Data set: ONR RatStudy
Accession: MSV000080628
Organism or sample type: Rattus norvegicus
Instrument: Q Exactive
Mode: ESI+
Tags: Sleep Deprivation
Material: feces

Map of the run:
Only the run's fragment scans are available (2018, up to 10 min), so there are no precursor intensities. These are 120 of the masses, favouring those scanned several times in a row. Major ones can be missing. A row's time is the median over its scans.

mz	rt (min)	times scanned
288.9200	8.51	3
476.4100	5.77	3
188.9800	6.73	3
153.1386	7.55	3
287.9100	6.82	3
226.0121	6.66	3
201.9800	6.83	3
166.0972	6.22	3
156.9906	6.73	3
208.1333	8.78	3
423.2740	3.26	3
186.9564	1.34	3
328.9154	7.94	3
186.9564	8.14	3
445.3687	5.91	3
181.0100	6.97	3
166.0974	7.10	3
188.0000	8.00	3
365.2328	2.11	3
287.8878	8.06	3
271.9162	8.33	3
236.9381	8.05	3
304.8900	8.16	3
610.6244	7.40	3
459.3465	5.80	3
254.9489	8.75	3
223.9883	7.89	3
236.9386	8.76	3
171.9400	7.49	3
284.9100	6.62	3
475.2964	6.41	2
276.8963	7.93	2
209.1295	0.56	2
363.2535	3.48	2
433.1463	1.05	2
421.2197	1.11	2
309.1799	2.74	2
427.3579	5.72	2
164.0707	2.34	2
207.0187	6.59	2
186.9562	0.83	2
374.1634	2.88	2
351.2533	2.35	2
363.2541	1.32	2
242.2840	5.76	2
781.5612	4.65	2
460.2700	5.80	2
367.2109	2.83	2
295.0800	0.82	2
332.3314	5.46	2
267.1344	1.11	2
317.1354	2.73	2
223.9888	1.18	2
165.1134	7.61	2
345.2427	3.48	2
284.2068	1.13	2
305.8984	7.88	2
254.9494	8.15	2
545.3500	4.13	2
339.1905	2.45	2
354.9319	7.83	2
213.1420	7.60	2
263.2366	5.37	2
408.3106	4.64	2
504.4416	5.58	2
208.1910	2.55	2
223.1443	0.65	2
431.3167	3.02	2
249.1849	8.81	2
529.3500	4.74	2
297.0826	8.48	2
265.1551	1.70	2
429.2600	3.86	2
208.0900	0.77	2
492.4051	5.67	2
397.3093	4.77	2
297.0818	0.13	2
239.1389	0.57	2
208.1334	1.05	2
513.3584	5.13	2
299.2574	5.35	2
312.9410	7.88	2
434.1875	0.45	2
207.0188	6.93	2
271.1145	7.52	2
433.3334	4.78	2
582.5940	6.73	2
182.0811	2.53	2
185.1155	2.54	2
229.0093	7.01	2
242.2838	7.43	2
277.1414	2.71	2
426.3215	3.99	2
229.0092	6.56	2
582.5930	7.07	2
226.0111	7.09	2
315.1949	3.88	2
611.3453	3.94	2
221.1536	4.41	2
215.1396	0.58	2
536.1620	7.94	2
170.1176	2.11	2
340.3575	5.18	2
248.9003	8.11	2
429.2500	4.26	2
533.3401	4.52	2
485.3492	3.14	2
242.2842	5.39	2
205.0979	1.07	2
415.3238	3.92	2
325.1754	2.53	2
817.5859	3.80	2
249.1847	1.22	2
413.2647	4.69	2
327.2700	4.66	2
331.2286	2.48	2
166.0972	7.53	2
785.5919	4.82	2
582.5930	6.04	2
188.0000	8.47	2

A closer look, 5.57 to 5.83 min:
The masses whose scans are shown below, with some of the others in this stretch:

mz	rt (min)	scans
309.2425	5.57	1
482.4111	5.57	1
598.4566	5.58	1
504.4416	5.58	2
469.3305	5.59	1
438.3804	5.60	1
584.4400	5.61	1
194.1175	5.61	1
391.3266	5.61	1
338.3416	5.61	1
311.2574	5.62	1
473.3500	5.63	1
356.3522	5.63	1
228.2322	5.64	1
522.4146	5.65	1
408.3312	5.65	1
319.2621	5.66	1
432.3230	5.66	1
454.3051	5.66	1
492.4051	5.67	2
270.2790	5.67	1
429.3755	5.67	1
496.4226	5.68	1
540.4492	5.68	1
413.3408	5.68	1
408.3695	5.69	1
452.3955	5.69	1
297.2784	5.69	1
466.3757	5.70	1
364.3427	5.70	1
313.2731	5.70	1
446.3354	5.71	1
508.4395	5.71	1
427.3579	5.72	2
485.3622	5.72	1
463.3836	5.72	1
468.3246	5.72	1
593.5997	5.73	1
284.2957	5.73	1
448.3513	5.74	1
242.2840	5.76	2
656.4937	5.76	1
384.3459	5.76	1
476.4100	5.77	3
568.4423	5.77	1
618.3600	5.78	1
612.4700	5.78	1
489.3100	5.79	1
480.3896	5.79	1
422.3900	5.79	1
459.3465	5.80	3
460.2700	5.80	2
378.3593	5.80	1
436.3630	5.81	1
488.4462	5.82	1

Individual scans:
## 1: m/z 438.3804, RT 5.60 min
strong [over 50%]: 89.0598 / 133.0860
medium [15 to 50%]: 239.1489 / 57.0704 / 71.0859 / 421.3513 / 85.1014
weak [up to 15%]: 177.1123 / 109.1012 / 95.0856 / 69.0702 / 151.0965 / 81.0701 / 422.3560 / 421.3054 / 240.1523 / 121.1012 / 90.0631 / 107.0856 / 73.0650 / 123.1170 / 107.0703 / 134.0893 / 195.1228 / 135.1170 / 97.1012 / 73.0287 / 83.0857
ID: C23H52NO6+; most likely C23H48O6 as [M+NH4]+. No structure assigned. Likely class: Organooxygen compounds.
Peak assignments: 57.0704 C4H9+; 69.0702 C5H9+; 71.0859 C5H11+; 81.0701 C6H9+; 85.1014 C6H13+; 95.0856 C7H11+; 109.1012 C8H13+; 151.0965 C6H15O4+; 239.1489 C10H23O6+; 421.3513 C23H49O6+ loss of NH3
Ranked candidates for C23H48O6 [M+NH4]+: 2-[2-[2-[2-(2-tridecoxyethoxy)ethoxy]ethoxy]ethoxy]ethanol, CCCCCCCCCCCCCOCCOCCOCCOCCOCCO (0.49); other (0.51)

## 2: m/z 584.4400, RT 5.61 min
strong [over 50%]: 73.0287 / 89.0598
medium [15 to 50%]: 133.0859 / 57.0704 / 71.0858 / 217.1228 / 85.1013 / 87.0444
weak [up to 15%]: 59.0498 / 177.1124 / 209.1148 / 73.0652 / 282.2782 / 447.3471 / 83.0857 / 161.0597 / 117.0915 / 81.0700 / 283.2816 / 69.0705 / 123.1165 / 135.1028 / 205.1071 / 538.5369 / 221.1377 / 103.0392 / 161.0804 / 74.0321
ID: C29H62NO10+; most likely C29H58O10 as [M+NH4]+. No structure assigned.
Peak assignments: 57.0704 C4H9+; 59.0498 C3H7O+; 71.0858 C5H11+; 73.0287 C3H5O2+; 73.0652 C4H9O+; 83.0857 C6H11+; 85.1013 C6H13+; 87.0444 C4H7O2+; 89.0598 C4H9O2+; 117.0915 C6H13O2+; 133.0859 C6H13O3+; 161.0597 C10H9O2+; 177.1124 C8H17O4+; 217.1228 C14H17O2+; 282.2782 C18H36NO+
Ranked candidates for C29H58O10 [M+NH4]+: CCCCCCCCCCCC1OCC(COCCOCCOCCOCCOCCOCCOCCO)O1 (0.07); CCCCCCCCCCCCOCCOCCOCCOCCOCCOCCOCCOCCOC=O (in silico) (0.06); CCCCCCCCCCOCCOCCOCCOCCOCCOCCOCCOCCC(=O)OCC (0.04); other (0.83)

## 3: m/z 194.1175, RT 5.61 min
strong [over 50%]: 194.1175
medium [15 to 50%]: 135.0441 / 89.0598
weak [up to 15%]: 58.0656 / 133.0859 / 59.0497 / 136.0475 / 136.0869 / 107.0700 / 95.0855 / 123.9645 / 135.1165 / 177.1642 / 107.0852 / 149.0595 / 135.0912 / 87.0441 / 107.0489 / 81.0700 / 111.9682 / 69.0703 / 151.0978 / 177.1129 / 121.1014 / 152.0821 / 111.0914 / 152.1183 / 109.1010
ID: The ion is C11H16NO2+.
Peak assignments: 58.0656 C3H8N+; 59.0497 C3H7O+; 95.0855 C7H11+ loss of C4H5NO2; 135.0441 C8H7O2+ loss of C3H9N; 135.1165 C10H15+ loss of CHNO2; 194.1175 C11H16NO2+ precursor
Ranked candidates for C11H16NO2 [M]+: (4-carboxyphenyl)methyl-trimethylazanium, C[N+](C)(C)Cc1ccc(C(=O)O)cc1 (0.41); other (0.59)

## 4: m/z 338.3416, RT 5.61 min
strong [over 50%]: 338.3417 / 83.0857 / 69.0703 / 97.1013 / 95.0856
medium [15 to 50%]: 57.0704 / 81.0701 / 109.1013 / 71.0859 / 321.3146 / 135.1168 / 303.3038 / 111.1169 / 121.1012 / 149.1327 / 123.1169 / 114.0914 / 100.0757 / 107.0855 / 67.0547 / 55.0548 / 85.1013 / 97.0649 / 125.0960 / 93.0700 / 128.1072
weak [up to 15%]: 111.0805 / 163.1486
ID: The ion is C22H44NO+. Likely class: Fatty Acyls.
Peak assignments: 55.0548 C4H7+; 57.0704 C4H9+; 67.0547 C5H7+; 69.0703 C5H9+; 71.0859 C5H11+; 81.0701 C6H9+; 83.0857 C6H11+; 85.1013 C6H13+; 93.0700 C7H9+; 95.0856 C7H11+; 97.0649 C6H9O+; 97.1013 C7H13+; 100.0757 C5H10NO+; 107.0855 C8H11+; 109.1013 C8H13+; 111.0805 C7H11O+; 111.1169 C8H15+; 114.0914 C6H12NO+; 121.1012 C9H13+; 123.1169 C9H15+; 125.0960 C8H13O+; 128.1072 C7H14NO+; 135.1168 C10H15+; 149.1327 C11H17+; 163.1486 C12H19+; 303.3038 C22H39+ loss of H2O + NH3; 321.3146 C22H41O+ loss of NH3; 338.3417 C22H44NO+ precursor

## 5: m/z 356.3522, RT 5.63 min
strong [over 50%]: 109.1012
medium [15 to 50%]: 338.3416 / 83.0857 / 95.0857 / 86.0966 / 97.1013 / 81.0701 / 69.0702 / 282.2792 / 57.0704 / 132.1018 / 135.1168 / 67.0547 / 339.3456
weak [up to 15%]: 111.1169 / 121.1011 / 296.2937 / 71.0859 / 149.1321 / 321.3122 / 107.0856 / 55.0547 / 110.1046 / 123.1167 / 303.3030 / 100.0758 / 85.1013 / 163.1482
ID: C22H46NO2+; most likely C22H45NO2 as [M+H]+. No structure assigned. Likely class: Fatty Acyls.
Peak assignments: 55.0547 C4H7+; 57.0704 C4H9+; 67.0547 C5H7+; 69.0702 C5H9+; 71.0859 C5H11+; 81.0701 C6H9+; 83.0857 C6H11+; 85.1013 C6H13+; 86.0966 C5H12N+; 95.0857 C7H11+; 97.1013 C7H13+; 100.0758 C5H10NO+; 107.0856 C8H11+; 109.1012 C8H13+; 111.1169 C8H15+; 121.1011 C9H13+; 123.1167 C9H15+; 132.1018 C6H14NO2+; 135.1168 C10H15+; 149.1321 C11H17+; 163.1482 C12H19+; 282.2792 C18H36NO+ loss of C4H10O; 296.2937 C19H38NO+ loss of C3H8O; 303.3030 C22H39+ loss of 2 H2O + NH3; 338.3416 C22H44NO+ loss of H2O

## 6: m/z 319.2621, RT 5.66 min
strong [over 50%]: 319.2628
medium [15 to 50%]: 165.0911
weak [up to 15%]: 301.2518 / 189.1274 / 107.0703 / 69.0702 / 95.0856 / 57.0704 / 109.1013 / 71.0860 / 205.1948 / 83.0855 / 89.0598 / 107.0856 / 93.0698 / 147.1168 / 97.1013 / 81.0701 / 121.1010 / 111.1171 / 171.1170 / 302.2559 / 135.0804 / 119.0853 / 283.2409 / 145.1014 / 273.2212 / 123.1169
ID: The ion is C21H35O2+.
Peak assignments: 57.0704 C4H9+; 69.0702 C5H9+; 71.0860 C5H11+; 81.0701 C6H9+; 83.0855 C6H11+; 93.0698 C7H9+; 95.0856 C7H11+; 97.1013 C7H13+; 107.0856 C8H11+; 109.1013 C8H13+; 111.1171 C8H15+; 119.0853 C9H11+; 121.1010 C9H13+; 123.1169 C9H15+; 135.0804 C9H11O+; 145.1014 C11H13+; 147.1168 C11H15+; 165.0911 C10H13O2+; 171.1170 C13H15+; 189.1274 C13H17O+; 205.1948 C15H25+; 273.2212 C19H29O+ loss of C2H6O; 283.2409 C21H31+ loss of 2 H2O; 301.2518 C21H33O+ loss of H2O; 319.2628 C21H35O2+ precursor

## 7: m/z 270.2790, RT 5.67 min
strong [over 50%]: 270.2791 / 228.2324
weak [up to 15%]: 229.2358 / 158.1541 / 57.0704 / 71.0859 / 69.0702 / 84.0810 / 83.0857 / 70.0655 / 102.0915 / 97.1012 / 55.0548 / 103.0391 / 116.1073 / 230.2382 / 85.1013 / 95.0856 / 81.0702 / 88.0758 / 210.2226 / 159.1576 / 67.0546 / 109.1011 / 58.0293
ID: C17H36NO+; most likely C17H35NO as [M+H]+. No structure assigned.
Peak assignments: 57.0704 C4H9+; 69.0702 C5H9+; 70.0655 C4H8N+; 71.0859 C5H11+; 83.0857 C6H11+; 84.0810 C5H10N+; 97.1012 C7H13+; 102.0915 C5H12NO+; 158.1541 C9H20NO+; 228.2324 C14H30NO+ loss of C3H6; 270.2791 C17H36NO+ precursor

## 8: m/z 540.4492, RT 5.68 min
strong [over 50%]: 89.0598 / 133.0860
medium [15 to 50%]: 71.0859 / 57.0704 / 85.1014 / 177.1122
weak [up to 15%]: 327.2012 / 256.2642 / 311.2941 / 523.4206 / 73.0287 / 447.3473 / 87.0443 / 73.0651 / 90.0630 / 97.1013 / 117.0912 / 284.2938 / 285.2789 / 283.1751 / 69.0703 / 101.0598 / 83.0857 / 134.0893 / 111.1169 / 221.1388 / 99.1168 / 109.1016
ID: C28H62NO8+; most likely C28H58O8 as [M+NH4]+. No structure assigned. Likely class: Organooxygen compounds.
Peak assignments: 57.0704 C4H9+; 71.0859 C5H11+; 73.0287 C3H5O2+; 73.0651 C4H9O+; 85.1014 C6H13+; 87.0443 C4H7O2+; 256.2642 C16H34NO+; 327.2012 C14H31O8+; 523.4206 C28H59O8+ loss of NH3
Ranked candidates for C28H58O8 [M+NH4]+: CCCCCCCCCCCCCCOCCOCCOCCOCCOCCOCCOCCO (0.48); other (0.52)

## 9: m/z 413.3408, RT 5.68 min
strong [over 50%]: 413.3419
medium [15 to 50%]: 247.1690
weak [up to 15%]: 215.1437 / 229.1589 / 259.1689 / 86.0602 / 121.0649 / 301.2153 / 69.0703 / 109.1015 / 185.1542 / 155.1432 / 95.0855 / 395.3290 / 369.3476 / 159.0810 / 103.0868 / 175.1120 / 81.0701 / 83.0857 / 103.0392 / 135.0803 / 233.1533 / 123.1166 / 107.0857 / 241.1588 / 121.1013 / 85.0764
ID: Tentative composition C28H45O2+.
Peak assignments: 69.0703 C5H9+; 81.0701 C6H9+; 83.0857 C6H11+; 95.0855 C7H11+; 107.0857 C8H11+; 109.1015 C8H13+; 121.0649 C8H9O+; 121.1013 C9H13+; 123.1166 C9H15+; 135.0803 C9H11O+; 155.1432 C10H19O+; 159.0810 C11H11O+; 175.1120 C12H15O+; 185.1542 C11H21O2+; 215.1437 C15H19O+; 229.1589 C16H21O+; 233.1533 C15H21O2+; 241.1588 C17H21O+; 247.1690 C16H23O2+; 259.1689 C17H23O2+; 301.2153 C20H29O2+; 395.3290 C28H43O+ loss of H2O; 413.3419 C28H45O2+ precursor
Ranked candidates for C28H44O2 [M+H]+: 1alpha-hydroxyvitamin D2, C=C1C(=CC=C2CCCC3(C)C2CCC3C(C)C=CC(C)C(C)C)CC(O)CC1O (0.46); 25-hydroxyvitamin D2, C=C1CCC(O)CC1=CC=C1CCCC2(C)C1CCC2C(C)C=CC(C)C(C)(C)O (0.11); C=C1CCC(=CC=C2CCCC3(C)C2CCC3C(C)CCCC(C)(C)O)C(=C)C1O (0.03); other (0.40)

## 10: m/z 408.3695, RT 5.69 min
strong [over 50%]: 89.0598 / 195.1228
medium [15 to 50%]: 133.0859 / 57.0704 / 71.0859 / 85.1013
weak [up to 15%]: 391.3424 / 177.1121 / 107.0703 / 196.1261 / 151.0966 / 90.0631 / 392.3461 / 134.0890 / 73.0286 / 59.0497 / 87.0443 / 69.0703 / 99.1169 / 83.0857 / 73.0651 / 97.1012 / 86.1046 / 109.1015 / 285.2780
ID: [M+NH4]+ of C22H46O5; a weak lead is 2-[2-[2-(2-tetradecoxyethoxy)ethoxy]ethoxy]ethanol, CCCCCCCCCCCCCCOCCOCCOCCOCCO or something close to it. Likely class: Organooxygen compounds.
Peak assignments: 57.0704 C4H9+; 71.0859 C5H11+; 85.1013 C6H13+; 107.0703 C4H11O3+; 151.0966 C6H15O4+; 195.1228 C8H19O5+; 391.3424 C22H47O5+ loss of NH3

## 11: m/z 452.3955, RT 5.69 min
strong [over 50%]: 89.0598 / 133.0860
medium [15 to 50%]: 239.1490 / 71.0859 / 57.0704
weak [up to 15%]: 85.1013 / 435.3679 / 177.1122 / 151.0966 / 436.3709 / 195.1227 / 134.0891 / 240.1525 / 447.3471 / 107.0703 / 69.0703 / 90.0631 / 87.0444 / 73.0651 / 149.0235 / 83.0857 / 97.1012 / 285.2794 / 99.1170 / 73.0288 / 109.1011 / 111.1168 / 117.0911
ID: [M+NH4]+ of C24H50O6; a weak lead is CCCCCCCCCCCCCCOCCOCCOCCOCCOCCO or something close to it. Likely class: Organooxygen compounds.
Peak assignments: 57.0704 C4H9+; 71.0859 C5H11+; 85.1013 C6H13+; 151.0966 C6H15O4+; 239.1490 C10H23O6+; 435.3679 C24H51O6+ loss of NH3

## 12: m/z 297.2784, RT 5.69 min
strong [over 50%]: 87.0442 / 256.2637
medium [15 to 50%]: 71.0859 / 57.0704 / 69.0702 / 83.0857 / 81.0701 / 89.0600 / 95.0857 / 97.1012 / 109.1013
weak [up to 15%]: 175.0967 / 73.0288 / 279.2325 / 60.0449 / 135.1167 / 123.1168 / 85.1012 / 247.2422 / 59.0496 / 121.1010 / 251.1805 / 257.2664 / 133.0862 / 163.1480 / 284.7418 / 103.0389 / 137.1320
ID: C19H37O2+; most likely C19H36O2 as [M+H]+. No structure assigned.
Peak assignments: 57.0704 C4H9+; 59.0496 C3H7O+; 69.0702 C5H9+; 71.0859 C5H11+; 73.0288 C3H5O2+; 81.0701 C6H9+; 83.0857 C6H11+; 85.1012 C6H13+; 87.0442 C4H7O2+; 95.0857 C7H11+; 97.1012 C7H13+; 109.1013 C8H13+; 121.1010 C9H13+; 123.1168 C9H15+; 135.1167 C10H15+; 137.1320 C10H17+; 163.1480 C12H19+; 247.2422 C18H31+

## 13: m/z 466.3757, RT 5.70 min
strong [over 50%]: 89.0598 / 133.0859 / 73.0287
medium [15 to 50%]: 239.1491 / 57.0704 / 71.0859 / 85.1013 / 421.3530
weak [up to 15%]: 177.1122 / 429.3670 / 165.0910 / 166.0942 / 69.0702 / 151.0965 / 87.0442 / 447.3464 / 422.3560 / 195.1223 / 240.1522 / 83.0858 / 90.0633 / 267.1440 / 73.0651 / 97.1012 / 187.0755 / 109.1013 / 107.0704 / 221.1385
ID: C24H52NO7+; most likely C24H48O7 as [M+NH4]+. No structure assigned. Likely class: Carboxylic acids and derivatives. A better scan would help confirm this.
Peak assignments: 57.0704 C4H9+; 69.0702 C5H9+; 71.0859 C5H11+; 73.0287 C3H5O2+; 85.1013 C6H13+; 87.0442 C4H7O2+; 151.0965 C6H15O4+; 165.0910 C10H13O2+; 195.1223 C8H19O5+; 239.1491 C10H23O6+; 421.3530 C23H49O6+ loss of CH3NO
Ranked candidates for C24H48O7 [M+NH4]+: CCCCCCCCCCCCCC(=O)OCCOCCOCCOCCOCCO (0.05); CCCCCCCCCCCCCOCCOCCOCCOCCOCCOC=O (in silico) (0.05); CCCCCCCCCCCCOCCOCCOCCOCCOCCOC(C)=O (0.03); other (0.87)

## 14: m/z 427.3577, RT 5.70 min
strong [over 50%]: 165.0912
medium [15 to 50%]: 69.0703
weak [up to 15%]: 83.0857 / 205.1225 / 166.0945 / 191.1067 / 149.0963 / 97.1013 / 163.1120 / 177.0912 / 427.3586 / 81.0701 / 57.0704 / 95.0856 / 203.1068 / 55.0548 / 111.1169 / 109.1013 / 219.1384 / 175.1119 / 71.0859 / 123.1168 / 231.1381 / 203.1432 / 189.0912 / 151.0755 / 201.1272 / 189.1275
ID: C29H47O2+; most likely C29H46O2 as [M+H]+. No structure assigned. Likely class: Prenol lipids.
Peak assignments: 55.0548 C4H7+; 57.0704 C4H9+; 69.0703 C5H9+; 81.0701 C6H9+; 83.0857 C6H11+; 95.0856 C7H11+; 97.1013 C7H13+; 109.1013 C8H13+; 111.1169 C8H15+; 149.0963 C10H13O+; 163.1120 C11H15O+; 165.0912 C10H13O2+; 177.0912 C11H13O2+; 191.1067 C12H15O2+; 203.1068 C13H15O2+; 205.1225 C13H17O2+; 427.3586 C29H47O2+ precursor
Ranked candidates for C29H46O2 [M+H]+: CC(C)=CCCC(C)=CCCC(C)CCCC1(C)CCc2c(C)c(O)c(C)c(C)c2O1 (0.49); other (0.51)

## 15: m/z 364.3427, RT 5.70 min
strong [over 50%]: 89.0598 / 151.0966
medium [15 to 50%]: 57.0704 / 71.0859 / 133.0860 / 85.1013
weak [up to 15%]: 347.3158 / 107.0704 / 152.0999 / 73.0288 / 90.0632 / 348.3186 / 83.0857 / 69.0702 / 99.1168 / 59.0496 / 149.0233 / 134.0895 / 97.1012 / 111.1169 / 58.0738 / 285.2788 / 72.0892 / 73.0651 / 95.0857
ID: Likely 2-[2-(2-tetradecoxyethoxy)ethoxy]ethanol, CCCCCCCCCCCCCCOCCOCCOCCO or a close isomer (C20H42O4, [M+NH4]+). Likely class: Organooxygen compounds.
Peak assignments: 57.0704 C4H9+; 71.0859 C5H11+; 73.0288 C3H5O2+; 85.1013 C6H13+; 107.0704 C4H11O3+; 151.0966 C6H15O4+; 347.3158 C20H43O4+ loss of NH3

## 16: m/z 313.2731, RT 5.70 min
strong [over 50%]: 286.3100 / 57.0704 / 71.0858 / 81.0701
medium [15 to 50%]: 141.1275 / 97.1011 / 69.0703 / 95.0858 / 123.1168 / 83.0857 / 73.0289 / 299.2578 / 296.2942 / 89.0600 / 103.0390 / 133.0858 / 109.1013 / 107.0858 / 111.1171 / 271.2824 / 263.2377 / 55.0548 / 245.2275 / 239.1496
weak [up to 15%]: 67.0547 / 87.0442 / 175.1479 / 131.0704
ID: C19H37O3+; most likely C19H36O3 as [M+H]+. No structure assigned.
Peak assignments: 55.0548 C4H7+; 57.0704 C4H9+; 67.0547 C5H7+; 69.0703 C5H9+; 71.0858 C5H11+; 73.0289 C3H5O2+; 81.0701 C6H9+; 83.0857 C6H11+; 87.0442 C4H7O2+; 95.0858 C7H11+; 97.1011 C7H13+; 103.0390 C4H7O3+; 107.0858 C8H11+; 109.1013 C8H13+; 111.1171 C8H15+; 123.1168 C9H15+; 131.0704 C6H11O3+; 141.1275 C9H17O+; 245.2275 C18H29+; 263.2377 C18H31O+; 299.2578 C18H35O3+ loss of CH2

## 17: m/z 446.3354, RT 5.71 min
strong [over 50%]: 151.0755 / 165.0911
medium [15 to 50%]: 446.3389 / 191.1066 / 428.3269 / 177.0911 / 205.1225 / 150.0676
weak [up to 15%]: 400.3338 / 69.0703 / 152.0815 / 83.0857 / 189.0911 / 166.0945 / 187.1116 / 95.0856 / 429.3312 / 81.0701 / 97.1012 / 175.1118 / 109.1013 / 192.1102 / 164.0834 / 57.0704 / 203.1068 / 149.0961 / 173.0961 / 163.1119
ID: Precursor loses H2O to 428.3269. By mass alone: 109.1013 C8H13+, 97.1012 C7H13+, 95.0856 C7H11+, 83.0857 C6H11+, 81.0701 C6H9+, 69.0703 C5H9+, 57.0704 C4H9+. Tentative formulas, best first: C26H44N3O3+, score 0.48. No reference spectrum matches.

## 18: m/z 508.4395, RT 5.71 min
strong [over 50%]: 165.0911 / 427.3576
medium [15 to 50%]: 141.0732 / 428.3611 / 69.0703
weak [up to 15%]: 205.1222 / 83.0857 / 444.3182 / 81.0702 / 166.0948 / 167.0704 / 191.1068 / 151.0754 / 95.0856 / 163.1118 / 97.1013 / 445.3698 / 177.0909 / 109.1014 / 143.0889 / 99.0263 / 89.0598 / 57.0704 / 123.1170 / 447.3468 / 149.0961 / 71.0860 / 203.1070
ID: Tentative composition C31H58NO4+. A better scan would help confirm this.
Peak assignments: 57.0704 C4H9+; 69.0703 C5H9+; 71.0860 C5H11+; 81.0702 C6H9+; 83.0857 C6H11+; 95.0856 C7H11+; 97.1013 C7H13+; 109.1014 C8H13+; 123.1170 C9H15+; 149.0961 C10H13O+; 151.0754 C9H11O2+; 163.1118 C11H15O+; 165.0911 C10H13O2+; 167.0704 C9H11O3+; 177.0909 C11H13O2+; 191.1068 C12H15O2+; 203.1070 C13H15O2+; 205.1222 C13H17O2+; 427.3576 C29H47O2+; 445.3698 C29H49O3+

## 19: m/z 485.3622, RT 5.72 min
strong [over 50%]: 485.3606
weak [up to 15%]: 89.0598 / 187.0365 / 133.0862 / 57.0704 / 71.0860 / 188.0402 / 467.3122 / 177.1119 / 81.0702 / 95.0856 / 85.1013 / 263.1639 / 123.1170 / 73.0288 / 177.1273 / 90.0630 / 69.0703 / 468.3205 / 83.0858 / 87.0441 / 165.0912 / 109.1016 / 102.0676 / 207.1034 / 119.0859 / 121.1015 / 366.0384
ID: Tentative composition C29H50NaO4+. This ion alone may not settle the call.
Peak assignments: 57.0704 C4H9+; 69.0703 C5H9+; 71.0860 C5H11+; 73.0288 C3H5O2+; 81.0702 C6H9+; 83.0858 C6H11+; 85.1013 C6H13+; 87.0441 C4H7O2+; 95.0856 C7H11+; 109.1016 C8H13+; 119.0859 C9H11+; 121.1015 C9H13+; 123.1170 C9H15+; 165.0912 C10H13O2+; 177.1273 C12H17O+; 187.0365 C9H8NaO3+; 263.1639 C16H23O3+; 485.3606 C29H50NaO4+ precursor

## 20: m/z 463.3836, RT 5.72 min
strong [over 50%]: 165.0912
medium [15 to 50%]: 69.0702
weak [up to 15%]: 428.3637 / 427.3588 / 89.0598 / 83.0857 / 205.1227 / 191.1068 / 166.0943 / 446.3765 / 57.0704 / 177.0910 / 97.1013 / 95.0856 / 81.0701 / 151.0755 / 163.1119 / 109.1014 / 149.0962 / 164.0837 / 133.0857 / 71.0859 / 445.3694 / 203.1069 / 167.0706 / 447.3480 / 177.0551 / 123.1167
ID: By mass alone: 109.1014 C8H13+, 97.1013 C7H13+, 95.0856 C7H11+, 89.0598 C4H9O2+, 83.0857 C6H11+, 81.0701 C6H9+, 71.0859 C5H11+, 69.0702 C5H9+, 57.0704 C4H9+. Formula: undetermined. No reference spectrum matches.

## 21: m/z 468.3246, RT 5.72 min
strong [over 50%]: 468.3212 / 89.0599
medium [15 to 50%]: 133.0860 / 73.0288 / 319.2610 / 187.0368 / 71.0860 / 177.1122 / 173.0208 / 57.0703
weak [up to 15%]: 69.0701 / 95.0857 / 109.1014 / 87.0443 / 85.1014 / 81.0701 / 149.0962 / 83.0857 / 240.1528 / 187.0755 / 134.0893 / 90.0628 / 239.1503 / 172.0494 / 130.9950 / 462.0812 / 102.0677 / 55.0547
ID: By mass alone: 109.1014 C8H13+, 95.0857 C7H11+, 89.0599 C4H9O2+, 87.0443 C4H7O2+, 85.1014 C6H13+, 83.0857 C6H11+, 81.0701 C6H9+, 73.0288 C3H5O2+, 71.0860 C5H11+, 69.0701 C5H9+, 57.0703 C4H9+. Formula: undetermined. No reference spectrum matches.

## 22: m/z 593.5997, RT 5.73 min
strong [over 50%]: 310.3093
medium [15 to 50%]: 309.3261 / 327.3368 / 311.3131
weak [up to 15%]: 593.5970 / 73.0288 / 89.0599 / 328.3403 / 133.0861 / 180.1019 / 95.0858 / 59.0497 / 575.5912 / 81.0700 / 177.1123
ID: Likely CCCCCCCCCCCCCCCCCC(=O)NCCNC(=O)CCCCCCCCCCCCCCCCC or a close isomer (C38H76N2O2, [M+H]+). Likely class: Fatty Acyls.
Peak assignments: 73.0288 C3H5O2+; 309.3261 C20H41N2+; 310.3093 C20H40NO+; 327.3368 C20H43N2O+; 593.5970 C38H77N2O2+ precursor

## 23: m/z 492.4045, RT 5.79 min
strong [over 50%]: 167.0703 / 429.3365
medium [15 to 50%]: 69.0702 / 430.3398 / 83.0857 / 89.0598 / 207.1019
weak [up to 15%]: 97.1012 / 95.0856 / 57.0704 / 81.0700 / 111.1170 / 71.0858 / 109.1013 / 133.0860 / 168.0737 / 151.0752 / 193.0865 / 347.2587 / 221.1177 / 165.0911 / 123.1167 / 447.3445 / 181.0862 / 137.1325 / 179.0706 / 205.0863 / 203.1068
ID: C30H54NO4+; most likely C30H50O4 as [M+NH4]+. No structure assigned.
Peak assignments: 57.0704 C4H9+; 69.0702 C5H9+; 71.0858 C5H11+; 81.0700 C6H9+; 83.0857 C6H11+; 95.0856 C7H11+; 97.1012 C7H13+; 109.1013 C8H13+; 111.1170 C8H15+; 123.1167 C9H15+; 137.1325 C10H17+; 151.0752 C9H11O2+; 165.0911 C10H13O2+; 167.0703 C9H11O3+; 179.0706 C10H11O3+; 181.0862 C10H13O3+; 193.0865 C11H13O3+; 203.1068 C13H15O2+; 205.0863 C12H13O3+; 207.1019 C12H15O3+; 221.1177 C13H17O3+; 347.2587 C22H35O3+; 429.3365 C28H45O3+; 447.3445 C28H47O4+ loss of C2H7N

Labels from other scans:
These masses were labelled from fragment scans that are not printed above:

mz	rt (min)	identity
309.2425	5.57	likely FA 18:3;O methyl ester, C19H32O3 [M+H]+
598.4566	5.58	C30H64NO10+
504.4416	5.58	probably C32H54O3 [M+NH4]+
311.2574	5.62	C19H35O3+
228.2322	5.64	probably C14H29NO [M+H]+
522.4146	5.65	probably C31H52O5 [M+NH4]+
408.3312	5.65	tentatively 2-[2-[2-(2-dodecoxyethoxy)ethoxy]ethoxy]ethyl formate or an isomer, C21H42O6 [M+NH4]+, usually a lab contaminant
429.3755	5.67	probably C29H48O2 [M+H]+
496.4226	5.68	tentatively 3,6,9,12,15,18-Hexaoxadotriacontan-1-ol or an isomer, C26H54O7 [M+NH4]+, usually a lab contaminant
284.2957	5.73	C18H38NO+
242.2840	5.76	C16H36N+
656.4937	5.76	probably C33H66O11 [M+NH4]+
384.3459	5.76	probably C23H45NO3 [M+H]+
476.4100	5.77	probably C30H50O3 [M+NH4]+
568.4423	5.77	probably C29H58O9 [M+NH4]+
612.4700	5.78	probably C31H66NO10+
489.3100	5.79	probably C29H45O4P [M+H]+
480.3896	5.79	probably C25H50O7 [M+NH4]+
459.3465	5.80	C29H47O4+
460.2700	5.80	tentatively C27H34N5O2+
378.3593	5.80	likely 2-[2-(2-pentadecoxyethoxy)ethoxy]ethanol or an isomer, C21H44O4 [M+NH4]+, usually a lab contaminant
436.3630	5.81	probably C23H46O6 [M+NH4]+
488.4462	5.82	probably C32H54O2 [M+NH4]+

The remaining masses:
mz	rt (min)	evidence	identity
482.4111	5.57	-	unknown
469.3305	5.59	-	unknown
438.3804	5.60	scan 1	probably C23H48O6 [M+NH4]+
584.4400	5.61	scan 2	probably C29H58O10 [M+NH4]+
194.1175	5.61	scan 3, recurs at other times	C11H16NO2+ (perhaps background, or a peak's tail)
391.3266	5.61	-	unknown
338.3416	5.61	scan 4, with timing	probably [M+H-H2O]+ of the molecule that gives 356.3522 (C22H45NO2)
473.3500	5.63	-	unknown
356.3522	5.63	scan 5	probably C22H45NO2 [M+H]+
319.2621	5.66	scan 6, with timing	C21H35O2+, though it may just be [M+Na]+ of the molecule that gives 297.2784 (C19H36O2)
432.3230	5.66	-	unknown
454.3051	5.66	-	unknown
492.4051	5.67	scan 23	probably C30H50O4 [M+NH4]+
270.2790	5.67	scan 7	probably C17H35NO [M+H]+
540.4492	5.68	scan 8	probably C28H58O8 [M+NH4]+, in a PEG-type series, so probably a contaminant
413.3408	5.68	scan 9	tentatively C28H45O2+
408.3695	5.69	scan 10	tentatively 2-[2-[2-(2-tetradecoxyethoxy)ethoxy]ethoxy]ethanol or an isomer, C22H46O5 [M+NH4]+, usually a lab contaminant
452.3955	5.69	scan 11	tentatively CCCCCCCCCCCCCCOCCOCCOCCOCCOCCO or an isomer, C24H50O6 [M+NH4]+, usually a lab contaminant
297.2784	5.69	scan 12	probably C19H36O2 [M+H]+
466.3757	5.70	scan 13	probably C24H48O7 [M+NH4]+
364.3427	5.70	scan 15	likely 2-[2-(2-tetradecoxyethoxy)ethoxy]ethanol or an isomer, C20H42O4 [M+NH4]+, usually a lab contaminant
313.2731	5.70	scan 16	probably C19H36O3 [M+H]+
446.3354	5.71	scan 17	unknown
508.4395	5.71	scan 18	tentatively C31H58NO4+
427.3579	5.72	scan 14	probably C29H46O2 [M+H]+
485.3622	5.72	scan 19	tentatively C29H50NaO4+
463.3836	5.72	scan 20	unknown
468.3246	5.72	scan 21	unknown
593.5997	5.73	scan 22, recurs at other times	likely CCCCCCCCCCCCCCCCCC(=O)NCCNC(=O)CCCCCCCCCCCCCCCCC or an isomer, C38H76N2O2 [M+H]+, usually a lab contaminant (perhaps background, or a peak's tail)
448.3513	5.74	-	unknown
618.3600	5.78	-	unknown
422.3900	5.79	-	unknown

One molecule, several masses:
- At 5.63 min, 2 masses probably come from one molecule, C22H45NO2: 356.3522 [M+H]+ and 338.3416 [M+H-H2O]+.